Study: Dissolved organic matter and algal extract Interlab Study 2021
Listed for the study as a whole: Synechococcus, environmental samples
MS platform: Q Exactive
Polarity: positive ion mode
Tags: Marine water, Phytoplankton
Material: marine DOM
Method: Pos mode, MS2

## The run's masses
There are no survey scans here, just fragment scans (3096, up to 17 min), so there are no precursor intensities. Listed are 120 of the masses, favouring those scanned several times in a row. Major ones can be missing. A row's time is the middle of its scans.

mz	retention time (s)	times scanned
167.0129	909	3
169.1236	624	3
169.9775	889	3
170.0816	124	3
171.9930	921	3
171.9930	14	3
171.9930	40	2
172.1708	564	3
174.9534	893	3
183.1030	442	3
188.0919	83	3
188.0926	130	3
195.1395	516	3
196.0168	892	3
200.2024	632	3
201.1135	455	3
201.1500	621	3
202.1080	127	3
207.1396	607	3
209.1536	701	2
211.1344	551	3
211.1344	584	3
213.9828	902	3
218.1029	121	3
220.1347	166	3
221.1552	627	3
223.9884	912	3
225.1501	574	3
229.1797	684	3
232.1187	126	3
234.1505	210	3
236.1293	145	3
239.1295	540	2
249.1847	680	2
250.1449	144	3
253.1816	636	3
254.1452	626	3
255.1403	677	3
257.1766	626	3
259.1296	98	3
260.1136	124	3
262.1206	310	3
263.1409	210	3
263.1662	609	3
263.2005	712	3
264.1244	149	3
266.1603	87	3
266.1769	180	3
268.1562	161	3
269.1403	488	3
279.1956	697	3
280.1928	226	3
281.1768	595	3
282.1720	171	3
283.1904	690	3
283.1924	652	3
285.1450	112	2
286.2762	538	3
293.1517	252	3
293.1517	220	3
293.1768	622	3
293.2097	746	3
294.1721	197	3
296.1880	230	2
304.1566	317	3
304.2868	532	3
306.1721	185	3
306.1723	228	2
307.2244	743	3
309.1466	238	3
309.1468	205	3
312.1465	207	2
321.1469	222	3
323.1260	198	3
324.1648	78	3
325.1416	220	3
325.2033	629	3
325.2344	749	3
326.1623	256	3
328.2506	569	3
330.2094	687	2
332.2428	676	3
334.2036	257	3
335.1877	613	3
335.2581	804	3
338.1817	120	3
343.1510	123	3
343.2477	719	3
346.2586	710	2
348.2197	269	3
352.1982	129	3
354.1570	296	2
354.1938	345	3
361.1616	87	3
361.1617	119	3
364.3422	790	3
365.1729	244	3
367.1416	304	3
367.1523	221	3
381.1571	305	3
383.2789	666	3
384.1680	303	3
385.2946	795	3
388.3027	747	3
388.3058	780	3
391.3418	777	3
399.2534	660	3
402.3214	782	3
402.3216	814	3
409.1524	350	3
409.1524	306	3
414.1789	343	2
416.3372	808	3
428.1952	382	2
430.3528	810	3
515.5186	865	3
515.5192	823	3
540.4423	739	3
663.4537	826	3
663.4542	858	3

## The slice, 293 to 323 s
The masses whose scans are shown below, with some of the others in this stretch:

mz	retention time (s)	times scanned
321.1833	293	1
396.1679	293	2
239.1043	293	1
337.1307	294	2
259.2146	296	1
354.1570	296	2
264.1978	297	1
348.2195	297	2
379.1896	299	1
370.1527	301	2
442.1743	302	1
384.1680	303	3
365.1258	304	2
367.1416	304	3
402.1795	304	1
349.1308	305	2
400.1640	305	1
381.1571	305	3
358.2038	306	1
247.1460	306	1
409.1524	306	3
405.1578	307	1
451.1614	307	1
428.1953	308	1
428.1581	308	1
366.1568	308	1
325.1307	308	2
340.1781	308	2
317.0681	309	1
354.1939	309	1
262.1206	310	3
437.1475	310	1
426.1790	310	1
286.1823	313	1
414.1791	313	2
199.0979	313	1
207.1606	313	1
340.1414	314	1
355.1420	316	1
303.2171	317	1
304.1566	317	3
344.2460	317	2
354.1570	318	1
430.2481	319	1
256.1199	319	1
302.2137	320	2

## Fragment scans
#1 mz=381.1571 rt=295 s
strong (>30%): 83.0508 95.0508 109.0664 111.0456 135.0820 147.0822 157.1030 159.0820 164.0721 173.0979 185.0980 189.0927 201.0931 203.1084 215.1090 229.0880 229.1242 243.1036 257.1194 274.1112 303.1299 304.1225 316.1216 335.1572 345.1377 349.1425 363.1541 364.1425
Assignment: C19H25O8+; most likely C19H24O8 as [M+H]+. No structure assigned.
Peak formulas, by exact mass: 83.0508 C5H7O+ | 95.0508 C6H7O+ | 109.0664 C7H9O+ | 111.0456 C6H7O2+ | 147.0822 C10H11O+ | 157.1030 C12H13+ | 159.0820 C11H11O+ | 173.0979 C12H13O+ | 185.0980 C13H13O+ | 189.0927 C12H13O2+ | 201.0931 C13H13O2+ | 203.1084 C13H15O2+ | 215.1090 C14H15O2+ | 229.0880 C14H13O3+ | 229.1242 C15H17O2+ | 243.1036 C15H15O3+ | 257.1194 C16H17O3+ | 345.1377 C19H21O6+ (loss of 2 H2O)

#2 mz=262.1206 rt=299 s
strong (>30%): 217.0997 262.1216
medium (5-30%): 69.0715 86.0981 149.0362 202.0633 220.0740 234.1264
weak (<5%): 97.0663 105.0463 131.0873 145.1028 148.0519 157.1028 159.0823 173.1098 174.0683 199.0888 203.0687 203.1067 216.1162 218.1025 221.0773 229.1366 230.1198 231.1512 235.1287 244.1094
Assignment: C13H15N3O3, seen as [M+H]+. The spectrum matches Imazapyr, CC(C)C1(C)N=C(c2ncccc2C(=O)O)NC1=O (MSI level 2).
Peak formulas, by exact mass: 69.0715 C5H9+ | 86.0981 C5H12N+ | 97.0663 C6H9O+ | 105.0463 C6H5N2+ | 148.0519 C7H6N3O+ | 149.0362 C7H5N2O2+ | 173.1098 C11H13N2+ (loss of C2H3NO3) | 174.0683 C9H8N3O+ (loss of C4H8O2) | 199.0888 C12H11N2O+ (loss of CH5NO2) | 202.0633 C10H8N3O2+ (loss of C3H8O) | 216.1162 C12H14N3O+ (loss of CH2O2) | 217.0997 C12H13N2O2+ (loss of CH3NO) | 220.0740 C10H10N3O3+ (loss of C3H6) | 234.1264 C12H16N3O2+ (loss of CO) | 262.1216 C13H16N3O3+ precursor

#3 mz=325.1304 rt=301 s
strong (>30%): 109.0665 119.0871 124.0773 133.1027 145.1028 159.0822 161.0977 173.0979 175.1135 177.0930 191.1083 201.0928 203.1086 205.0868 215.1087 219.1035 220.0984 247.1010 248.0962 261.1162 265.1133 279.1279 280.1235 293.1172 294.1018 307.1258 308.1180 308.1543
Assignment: C16H21O7+; most likely C16H20O7 as [M+H]+. No structure assigned.
Peak formulas, by exact mass: 109.0665 C7H9O+ | 119.0871 C9H11+ | 159.0822 C11H11O+ | 161.0977 C11H13O+ | 173.0979 C12H13O+ | 175.1135 C12H15O+ | 177.0930 C11H13O2+ | 191.1083 C12H15O2+ | 201.0928 C13H13O2+ | 203.1086 C13H15O2+ | 215.1087 C14H15O2+ | 219.1035 C13H15O3+ | 261.1162 C15H17O4+ (loss of CH2O2 + H2O)

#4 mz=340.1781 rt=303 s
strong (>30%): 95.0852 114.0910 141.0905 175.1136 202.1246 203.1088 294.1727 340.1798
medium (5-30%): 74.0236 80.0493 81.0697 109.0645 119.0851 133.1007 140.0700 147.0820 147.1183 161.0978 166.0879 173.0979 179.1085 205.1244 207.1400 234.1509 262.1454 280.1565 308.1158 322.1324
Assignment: C17H26NO6+; most likely C17H25NO6 as [M+H]+. No structure assigned.
Peak formulas, by exact mass: 74.0236 C2H4NO2+ | 147.0820 C10H11O+ | 147.1183 C11H15+ | 161.0978 C11H13O+ | 166.0879 C9H12NO2+ | 173.0979 C12H13O+ | 175.1136 C12H15O+ | 179.1085 C11H15O2+ | 202.1246 C13H16NO+ | 203.1088 C13H15O2+ | 205.1244 C13H17O2+ | 207.1400 C13H19O2+ | 234.1509 C14H20NO2+ | 262.1454 C15H20NO3+ (loss of C2H6O3) | 280.1565 C15H22NO4+ (loss of C2H4O2) | 294.1727 C16H24NO4+ (loss of CH2O2) | 340.1798 C17H26NO6+ precursor

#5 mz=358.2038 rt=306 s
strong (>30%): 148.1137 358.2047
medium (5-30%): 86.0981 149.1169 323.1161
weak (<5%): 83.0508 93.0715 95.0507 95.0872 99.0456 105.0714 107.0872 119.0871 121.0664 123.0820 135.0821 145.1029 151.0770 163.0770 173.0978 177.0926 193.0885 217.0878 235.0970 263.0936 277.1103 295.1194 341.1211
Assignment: Tentative composition C21H28NO4+.
Peak formulas, by exact mass: 83.0508 C5H7O+ | 86.0981 C5H12N+ | 93.0715 C7H9+ | 95.0507 C6H7O+ | 95.0872 C7H11+ | 99.0456 C5H7O2+ | 105.0714 C8H9+ | 107.0872 C8H11+ | 119.0871 C9H11+ | 121.0664 C8H9O+ | 148.1137 C10H14N+ | 163.0770 C10H11O2+ | 173.0978 C12H13O+ | 193.0885 C11H13O3+ | 217.0878 C13H13O3+ | 358.2047 C21H28NO4+ precursor

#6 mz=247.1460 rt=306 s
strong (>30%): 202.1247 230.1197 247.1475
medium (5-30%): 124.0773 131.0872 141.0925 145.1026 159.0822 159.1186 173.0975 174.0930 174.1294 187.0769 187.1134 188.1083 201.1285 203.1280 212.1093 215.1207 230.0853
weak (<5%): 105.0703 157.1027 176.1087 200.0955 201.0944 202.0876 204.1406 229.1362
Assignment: Ion formula C14H19N2O2+; adduct and structure open.
Peak formulas, by exact mass: 105.0703 C8H9+ | 124.0773 C7H10NO+ | 131.0872 C10H11+ | 141.0925 C8H13O2+ | 157.1027 C12H13+ (loss of C2H6N2O2) | 159.0822 C11H11O+ (loss of C3H8N2O) | 159.1186 C12H15+ (loss of C2H4N2O2) | 173.0975 C12H13O+ (loss of C2H6N2O) | 174.0930 C11H12NO+ (loss of C3H7NO) | 174.1294 C12H16N+ (loss of C2H3NO2) | 176.1087 C11H14NO+ (loss of C3H5NO) | 187.0769 C12H11O2+ (loss of C2H8N2) | 187.1134 C13H15O+ (loss of CH4N2O) | 188.1083 C12H14NO+ (loss of C2H5NO) | 202.0876 C12H12NO2+ (loss of C2H7N) | 202.1247 C13H16NO+ (loss of CH3NO) | 212.1093 C14H14NO+ (loss of H2O + NH3) | 215.1207 C13H15N2O+ (loss of CH4O) | 230.1197 C14H16NO2+ (loss of NH3) | 247.1475 C14H19N2O2+ precursor

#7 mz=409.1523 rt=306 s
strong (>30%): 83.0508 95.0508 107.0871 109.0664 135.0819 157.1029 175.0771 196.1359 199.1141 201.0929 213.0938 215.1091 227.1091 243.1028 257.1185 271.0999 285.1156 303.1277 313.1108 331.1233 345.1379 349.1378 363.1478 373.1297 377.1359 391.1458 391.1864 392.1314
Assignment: Tentative composition C20H25O9+. Class: Prenol lipids.
Peak formulas, by exact mass: 83.0508 C5H7O+ | 95.0508 C6H7O+ | 107.0871 C8H11+ | 109.0664 C7H9O+ | 157.1029 C12H13+ | 175.0771 C11H11O2+ | 199.1141 C14H15O+ | 201.0929 C13H13O2+ | 213.0938 C14H13O2+ | 215.1091 C14H15O2+ | 227.1091 C15H15O2+ | 271.0999 C16H15O4+ | 285.1156 C17H17O4+ | 313.1108 C18H17O5+ | 345.1379 C19H21O6+ (loss of CH2O2 + H2O) | 363.1478 C19H23O7+ (loss of CH2O2)

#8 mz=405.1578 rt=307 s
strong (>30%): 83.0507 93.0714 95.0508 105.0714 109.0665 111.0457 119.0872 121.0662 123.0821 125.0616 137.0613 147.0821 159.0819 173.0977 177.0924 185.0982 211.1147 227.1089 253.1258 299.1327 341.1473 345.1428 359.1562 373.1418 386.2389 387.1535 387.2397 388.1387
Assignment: Tentative composition C21H25O8+.
Peak formulas, by exact mass: 83.0507 C5H7O+ | 93.0714 C7H9+ | 95.0508 C6H7O+ | 105.0714 C8H9+ | 109.0665 C7H9O+ | 111.0457 C6H7O2+ | 119.0872 C9H11+ | 121.0662 C8H9O+ | 125.0616 C7H9O2+ | 137.0613 C8H9O2+ | 147.0821 C10H11O+ | 159.0819 C11H11O+ | 173.0977 C12H13O+ | 177.0924 C11H13O2+ | 185.0982 C13H13O+ | 211.1147 C15H15O+ | 227.1089 C15H15O2+ | 253.1258 C17H17O2+ | 299.1327 C18H19O4+

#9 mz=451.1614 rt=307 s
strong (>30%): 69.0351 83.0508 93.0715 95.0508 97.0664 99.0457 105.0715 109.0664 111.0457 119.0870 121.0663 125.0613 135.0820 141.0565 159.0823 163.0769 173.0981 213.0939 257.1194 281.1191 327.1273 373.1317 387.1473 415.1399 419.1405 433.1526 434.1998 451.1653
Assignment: C22H27O10+; most likely C22H26O10 as [M+H]+. No structure assigned. A better scan would help confirm this.
Structure candidates for C22H26O10 [M+H]+, most likely first: CC(=O)OC1C2OC(=O)C(C)C2C23OC4OC(=O)C(O)C45C(C(C)(C)C)CC(OC2=O)C135 0.06 | CC(=O)OC1C(=O)OC2OC34C(=O)OC5CC(C(C)(C)C)C21C53CC1OC(=O)C(C)C14O 0.05 | not listed 0.89
Peak formulas, by exact mass: 69.0351 C4H5O+ | 83.0508 C5H7O+ | 93.0715 C7H9+ | 95.0508 C6H7O+ | 97.0664 C6H9O+ | 99.0457 C5H7O2+ | 105.0715 C8H9+ | 109.0664 C7H9O+ | 111.0457 C6H7O2+ | 119.0870 C9H11+ | 121.0663 C8H9O+ | 125.0613 C7H9O2+ | 141.0565 C7H9O3+ | 159.0823 C11H11O+ | 163.0769 C10H11O2+ | 173.0981 C12H13O+ | 213.0939 C14H13O2+ | 257.1194 C16H17O3+ | 281.1191 C18H17O3+ | 327.1273 C19H19O5+ | 373.1317 C20H21O7+ (loss of C2H6O3) | 387.1473 C21H23O7+ (loss of CH2O2 + H2O) | 433.1526 C22H25O9+ (loss of H2O) | 451.1653 C22H27O10+ precursor

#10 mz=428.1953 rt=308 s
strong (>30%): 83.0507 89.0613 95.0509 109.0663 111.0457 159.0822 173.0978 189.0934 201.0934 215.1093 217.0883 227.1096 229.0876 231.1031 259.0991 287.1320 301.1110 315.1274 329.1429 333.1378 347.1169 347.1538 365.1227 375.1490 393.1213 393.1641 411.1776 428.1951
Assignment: Tentative composition C20H30NO9+. Another ion of the same compound would help confirm this.
Peak formulas, by exact mass: 83.0507 C5H7O+ | 89.0613 C4H9O2+ | 95.0509 C6H7O+ | 109.0663 C7H9O+ | 111.0457 C6H7O2+ | 159.0822 C11H11O+ | 173.0978 C12H13O+ | 189.0934 C12H13O2+ | 201.0934 C13H13O2+ | 215.1093 C14H15O2+ | 217.0883 C13H13O3+ | 227.1096 C15H15O2+ | 229.0876 C14H13O3+ | 231.1031 C14H15O3+ | 287.1320 C17H19O4+ | 301.1110 C17H17O5+ | 315.1274 C18H19O5+ | 329.1429 C19H21O5+ | 333.1378 C18H21O6+ | 347.1169 C18H19O7+ | 347.1538 C19H23O6+ | 375.1490 C20H23O7+ (loss of 2 H2O + NH3) | 428.1951 C20H30NO9+ precursor

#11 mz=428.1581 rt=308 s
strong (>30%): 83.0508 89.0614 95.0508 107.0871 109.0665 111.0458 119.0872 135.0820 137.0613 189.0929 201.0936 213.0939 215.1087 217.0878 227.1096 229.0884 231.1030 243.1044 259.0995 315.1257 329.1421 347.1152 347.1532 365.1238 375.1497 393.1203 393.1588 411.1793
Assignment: Tentative composition C19H26NO10+.
Peak formulas, by exact mass: 83.0508 C5H7O+ | 89.0614 C4H9O2+ | 95.0508 C6H7O+ | 107.0871 C8H11+ | 109.0665 C7H9O+ | 111.0458 C6H7O2+ | 119.0872 C9H11+ | 137.0613 C8H9O2+ | 189.0929 C12H13O2+ | 201.0936 C13H13O2+ | 213.0939 C14H13O2+ | 215.1087 C14H15O2+ | 217.0878 C13H13O3+ | 227.1096 C15H15O2+ | 229.0884 C14H13O3+ | 231.1030 C14H15O3+ | 243.1044 C15H15O3+ | 259.0995 C15H15O4+ | 315.1257 C18H19O5+ | 347.1152 C18H19O7+

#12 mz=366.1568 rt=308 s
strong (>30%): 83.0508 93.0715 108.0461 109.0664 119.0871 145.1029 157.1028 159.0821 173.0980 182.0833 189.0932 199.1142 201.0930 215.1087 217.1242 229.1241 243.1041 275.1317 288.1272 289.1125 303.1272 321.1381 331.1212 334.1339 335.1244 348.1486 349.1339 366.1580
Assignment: Ion formula C18H24NO7+; adduct and structure open.
Peak formulas, by exact mass: 83.0508 C5H7O+ | 93.0715 C7H9+ | 109.0664 C7H9O+ | 119.0871 C9H11+ | 157.1028 C12H13+ | 159.0821 C11H11O+ | 173.0980 C12H13O+ | 182.0833 C9H12NO3+ | 189.0932 C12H13O2+ | 199.1142 C14H15O+ | 201.0930 C13H13O2+ | 215.1087 C14H15O2+ | 217.1242 C14H17O2+ | 229.1241 C15H17O2+ | 243.1041 C15H15O3+ | 275.1317 C16H19O4+ (loss of C2H5NO3) | 288.1272 C16H18NO4+ (loss of C2H6O3) | 303.1272 C17H19O5+ (loss of CH5NO2) | 321.1381 C17H21O6+ (loss of CH3NO) | 331.1212 C18H19O6+ (loss of H2O + NH3) | 334.1339 C17H20NO6+ (loss of CH4O) | 348.1486 C18H22NO6+ (loss of H2O) | 366.1580 C18H24NO7+ precursor

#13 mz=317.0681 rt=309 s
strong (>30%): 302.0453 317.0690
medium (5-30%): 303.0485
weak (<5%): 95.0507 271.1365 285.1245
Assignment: Ion formula C16H13O7+; adduct and structure open.
Peak formulas, by exact mass: 302.0453 C15H10O7+• | 317.0690 C16H13O7+ precursor

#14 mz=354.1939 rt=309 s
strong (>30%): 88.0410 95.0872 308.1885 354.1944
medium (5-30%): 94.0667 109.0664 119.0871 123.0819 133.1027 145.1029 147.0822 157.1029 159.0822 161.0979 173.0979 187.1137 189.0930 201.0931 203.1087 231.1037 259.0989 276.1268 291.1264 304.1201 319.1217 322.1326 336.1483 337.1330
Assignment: Ion formula C18H28NO6+; adduct and structure open.
Peak formulas, by exact mass: 88.0410 C3H6NO2+ | 94.0667 C6H8N+ | 95.0872 C7H11+ | 109.0664 C7H9O+ | 119.0871 C9H11+ | 147.0822 C10H11O+ | 157.1029 C12H13+ | 159.0822 C11H11O+ | 161.0979 C11H13O+ | 173.0979 C12H13O+ | 187.1137 C13H15O+ | 189.0930 C12H13O2+ | 203.1087 C13H15O2+ | 259.0989 C15H15O4+ | 276.1268 C15H18NO4+ | 291.1264 C16H19O5+ | 308.1885 C17H26NO4+ (loss of CH2O2) | 354.1944 C18H28NO6+ precursor

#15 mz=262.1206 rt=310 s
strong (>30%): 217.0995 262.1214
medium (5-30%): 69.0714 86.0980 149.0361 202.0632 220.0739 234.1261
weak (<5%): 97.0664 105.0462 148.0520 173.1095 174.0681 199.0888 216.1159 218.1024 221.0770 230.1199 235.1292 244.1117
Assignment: Putatively Imazapyr (C13H15N3O3, [M+H]+): CC(C)C1(C)N=C(c2ncccc2C(=O)O)NC1=O.
Peak formulas, by exact mass: 69.0714 C5H9+ | 86.0980 C5H12N+ | 97.0664 C6H9O+ | 105.0462 C6H5N2+ | 148.0520 C7H6N3O+ | 149.0361 C7H5N2O2+ | 173.1095 C11H13N2+ (loss of C2H3NO3) | 174.0681 C9H8N3O+ (loss of C4H8O2) | 199.0888 C12H11N2O+ (loss of CH5NO2) | 202.0632 C10H8N3O2+ (loss of C3H8O) | 216.1159 C12H14N3O+ (loss of CH2O2) | 217.0995 C12H13N2O2+ (loss of CH3NO) | 220.0739 C10H10N3O3+ (loss of C3H6) | 234.1261 C12H16N3O2+ (loss of CO) | 244.1117 C13H14N3O2+ (loss of H2O) | 262.1214 C13H16N3O3+ precursor

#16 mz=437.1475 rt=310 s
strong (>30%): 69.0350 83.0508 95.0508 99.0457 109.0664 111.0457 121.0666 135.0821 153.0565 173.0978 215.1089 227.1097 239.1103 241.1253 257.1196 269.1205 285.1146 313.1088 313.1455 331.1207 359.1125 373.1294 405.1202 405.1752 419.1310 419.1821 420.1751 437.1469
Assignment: Ion formula C21H25O10+; adduct and structure open.
Peak formulas, by exact mass: 69.0350 C4H5O+ | 83.0508 C5H7O+ | 95.0508 C6H7O+ | 99.0457 C5H7O2+ | 109.0664 C7H9O+ | 111.0457 C6H7O2+ | 121.0666 C8H9O+ | 153.0565 C8H9O3+ | 173.0978 C12H13O+ | 215.1089 C14H15O2+ | 227.1097 C15H15O2+ | 239.1103 C16H15O2+ | 241.1253 C16H17O2+ | 257.1196 C16H17O3+ | 269.1205 C17H17O3+ | 285.1146 C17H17O4+ | 313.1455 C19H21O4+ | 331.1207 C18H19O6+ | 437.1469 C21H25O10+ precursor

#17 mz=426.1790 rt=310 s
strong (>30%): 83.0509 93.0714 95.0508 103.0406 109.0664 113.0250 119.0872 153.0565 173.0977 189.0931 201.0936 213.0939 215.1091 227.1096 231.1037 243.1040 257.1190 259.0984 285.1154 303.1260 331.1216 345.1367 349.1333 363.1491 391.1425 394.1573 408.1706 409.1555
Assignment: Ion formula C20H28NO9+; adduct and structure open. A better scan would help confirm this.
Peak formulas, by exact mass: 83.0509 C5H7O+ | 93.0714 C7H9+ | 95.0508 C6H7O+ | 103.0406 C4H7O3+ | 109.0664 C7H9O+ | 113.0250 C5H5O3+ | 119.0872 C9H11+ | 153.0565 C8H9O3+ | 173.0977 C12H13O+ | 189.0931 C12H13O2+ | 201.0936 C13H13O2+ | 213.0939 C14H13O2+ | 215.1091 C14H15O2+ | 227.1096 C15H15O2+ | 231.1037 C14H15O3+ | 243.1040 C15H15O3+ | 257.1190 C16H17O3+ | 259.0984 C15H15O4+ | 285.1154 C17H17O4+ | 303.1260 C17H19O5+ | 331.1216 C18H19O6+ | 345.1367 C19H21O6+ | 349.1333 C18H21O7+ (loss of C2H7NO2) | 363.1491 C19H23O7+ (loss of CH5NO2) | 391.1425 C20H23O8+ (loss of H2O + NH3) | 408.1706 C20H26NO8+ (loss of H2O) | 409.1555 C20H25O9+ (loss of NH3)

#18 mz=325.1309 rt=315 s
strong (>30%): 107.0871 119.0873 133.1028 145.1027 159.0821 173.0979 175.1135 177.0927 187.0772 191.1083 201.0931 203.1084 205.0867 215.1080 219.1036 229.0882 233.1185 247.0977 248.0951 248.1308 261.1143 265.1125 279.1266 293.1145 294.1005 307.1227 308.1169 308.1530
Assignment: C16H21O7+; most likely C16H20O7 as [M+H]+. No structure assigned.
Peak formulas, by exact mass: 107.0871 C8H11+ | 119.0873 C9H11+ | 159.0821 C11H11O+ | 173.0979 C12H13O+ | 175.1135 C12H15O+ | 177.0927 C11H13O2+ | 187.0772 C12H11O2+ | 191.1083 C12H15O2+ | 201.0931 C13H13O2+ | 203.1084 C13H15O2+ | 215.1080 C14H15O2+ | 219.1036 C13H15O3+ | 229.0882 C14H13O3+ | 261.1143 C15H17O4+ (loss of CH2O2 + H2O) | 279.1266 C15H19O5+ (loss of CH2O2)

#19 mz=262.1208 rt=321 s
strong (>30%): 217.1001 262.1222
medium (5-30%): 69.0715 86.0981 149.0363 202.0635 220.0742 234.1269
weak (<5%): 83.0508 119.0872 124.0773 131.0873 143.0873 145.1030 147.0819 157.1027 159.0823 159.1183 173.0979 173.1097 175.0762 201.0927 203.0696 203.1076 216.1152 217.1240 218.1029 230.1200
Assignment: Tentative: Imazapyr (C13H15N3O3, [M+H]+), CC(C)C1(C)N=C(c2ncccc2C(=O)O)NC1=O, or a close isomer.
Peak formulas, by exact mass: 69.0715 C5H9+ | 86.0981 C5H12N+ | 149.0363 C7H5N2O2+ | 173.1097 C11H13N2+ (loss of C2H3NO3) | 202.0635 C10H8N3O2+ (loss of C3H8O) | 216.1152 C12H14N3O+ (loss of CH2O2) | 217.1001 C12H13N2O2+ (loss of CH3NO) | 220.0742 C10H10N3O3+ (loss of C3H6) | 234.1269 C12H16N3O2+ (loss of CO) | 262.1222 C13H16N3O3+ precursor

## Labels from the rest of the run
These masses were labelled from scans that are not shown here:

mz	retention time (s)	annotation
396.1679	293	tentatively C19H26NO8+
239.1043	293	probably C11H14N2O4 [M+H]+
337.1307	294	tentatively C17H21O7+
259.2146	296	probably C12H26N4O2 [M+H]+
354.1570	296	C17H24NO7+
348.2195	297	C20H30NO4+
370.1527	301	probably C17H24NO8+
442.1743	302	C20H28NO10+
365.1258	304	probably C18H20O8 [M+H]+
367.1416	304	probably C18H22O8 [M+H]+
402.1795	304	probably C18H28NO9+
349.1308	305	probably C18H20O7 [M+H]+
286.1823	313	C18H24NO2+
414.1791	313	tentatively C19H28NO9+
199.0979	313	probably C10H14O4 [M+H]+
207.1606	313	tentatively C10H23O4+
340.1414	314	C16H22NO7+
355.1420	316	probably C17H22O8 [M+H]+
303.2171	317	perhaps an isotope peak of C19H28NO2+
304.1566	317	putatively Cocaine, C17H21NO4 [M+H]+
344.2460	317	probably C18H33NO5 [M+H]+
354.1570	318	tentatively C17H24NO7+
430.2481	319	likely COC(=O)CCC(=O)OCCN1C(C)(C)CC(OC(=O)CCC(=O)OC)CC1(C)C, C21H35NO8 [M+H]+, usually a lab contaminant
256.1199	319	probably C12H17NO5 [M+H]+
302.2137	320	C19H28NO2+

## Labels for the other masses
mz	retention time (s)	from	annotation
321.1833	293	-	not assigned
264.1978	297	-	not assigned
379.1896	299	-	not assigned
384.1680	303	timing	probably [M+NH4]+ of the molecule that gives 367.1416 (C18H22O8)
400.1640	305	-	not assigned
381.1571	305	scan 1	probably C19H24O8 [M+H]+
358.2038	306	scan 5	tentatively C21H28NO4+
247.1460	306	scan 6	C14H19N2O2+
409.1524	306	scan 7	tentatively C20H25O9+
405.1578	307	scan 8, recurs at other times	tentatively C21H25O8+ (perhaps background, or a peak's tail)
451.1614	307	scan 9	probably C22H26O10 [M+H]+
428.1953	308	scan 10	tentatively C20H30NO9+
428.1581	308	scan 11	tentatively C19H26NO10+
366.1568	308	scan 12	C18H24NO7+
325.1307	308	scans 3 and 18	probably C16H20O7 [M+H]+
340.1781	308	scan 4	probably C17H25NO6 [M+H]+
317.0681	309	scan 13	C16H13O7+
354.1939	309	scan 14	C18H28NO6+
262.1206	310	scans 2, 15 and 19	putatively Imazapyr, C13H15N3O3 [M+H]+
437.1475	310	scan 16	C21H25O10+
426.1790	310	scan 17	probably C20H28NO9+

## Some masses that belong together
- At 304 s, 2 masses probably come from one molecule, C18H22O8: 367.1416 [M+H]+ and 384.1680 [M+NH4]+.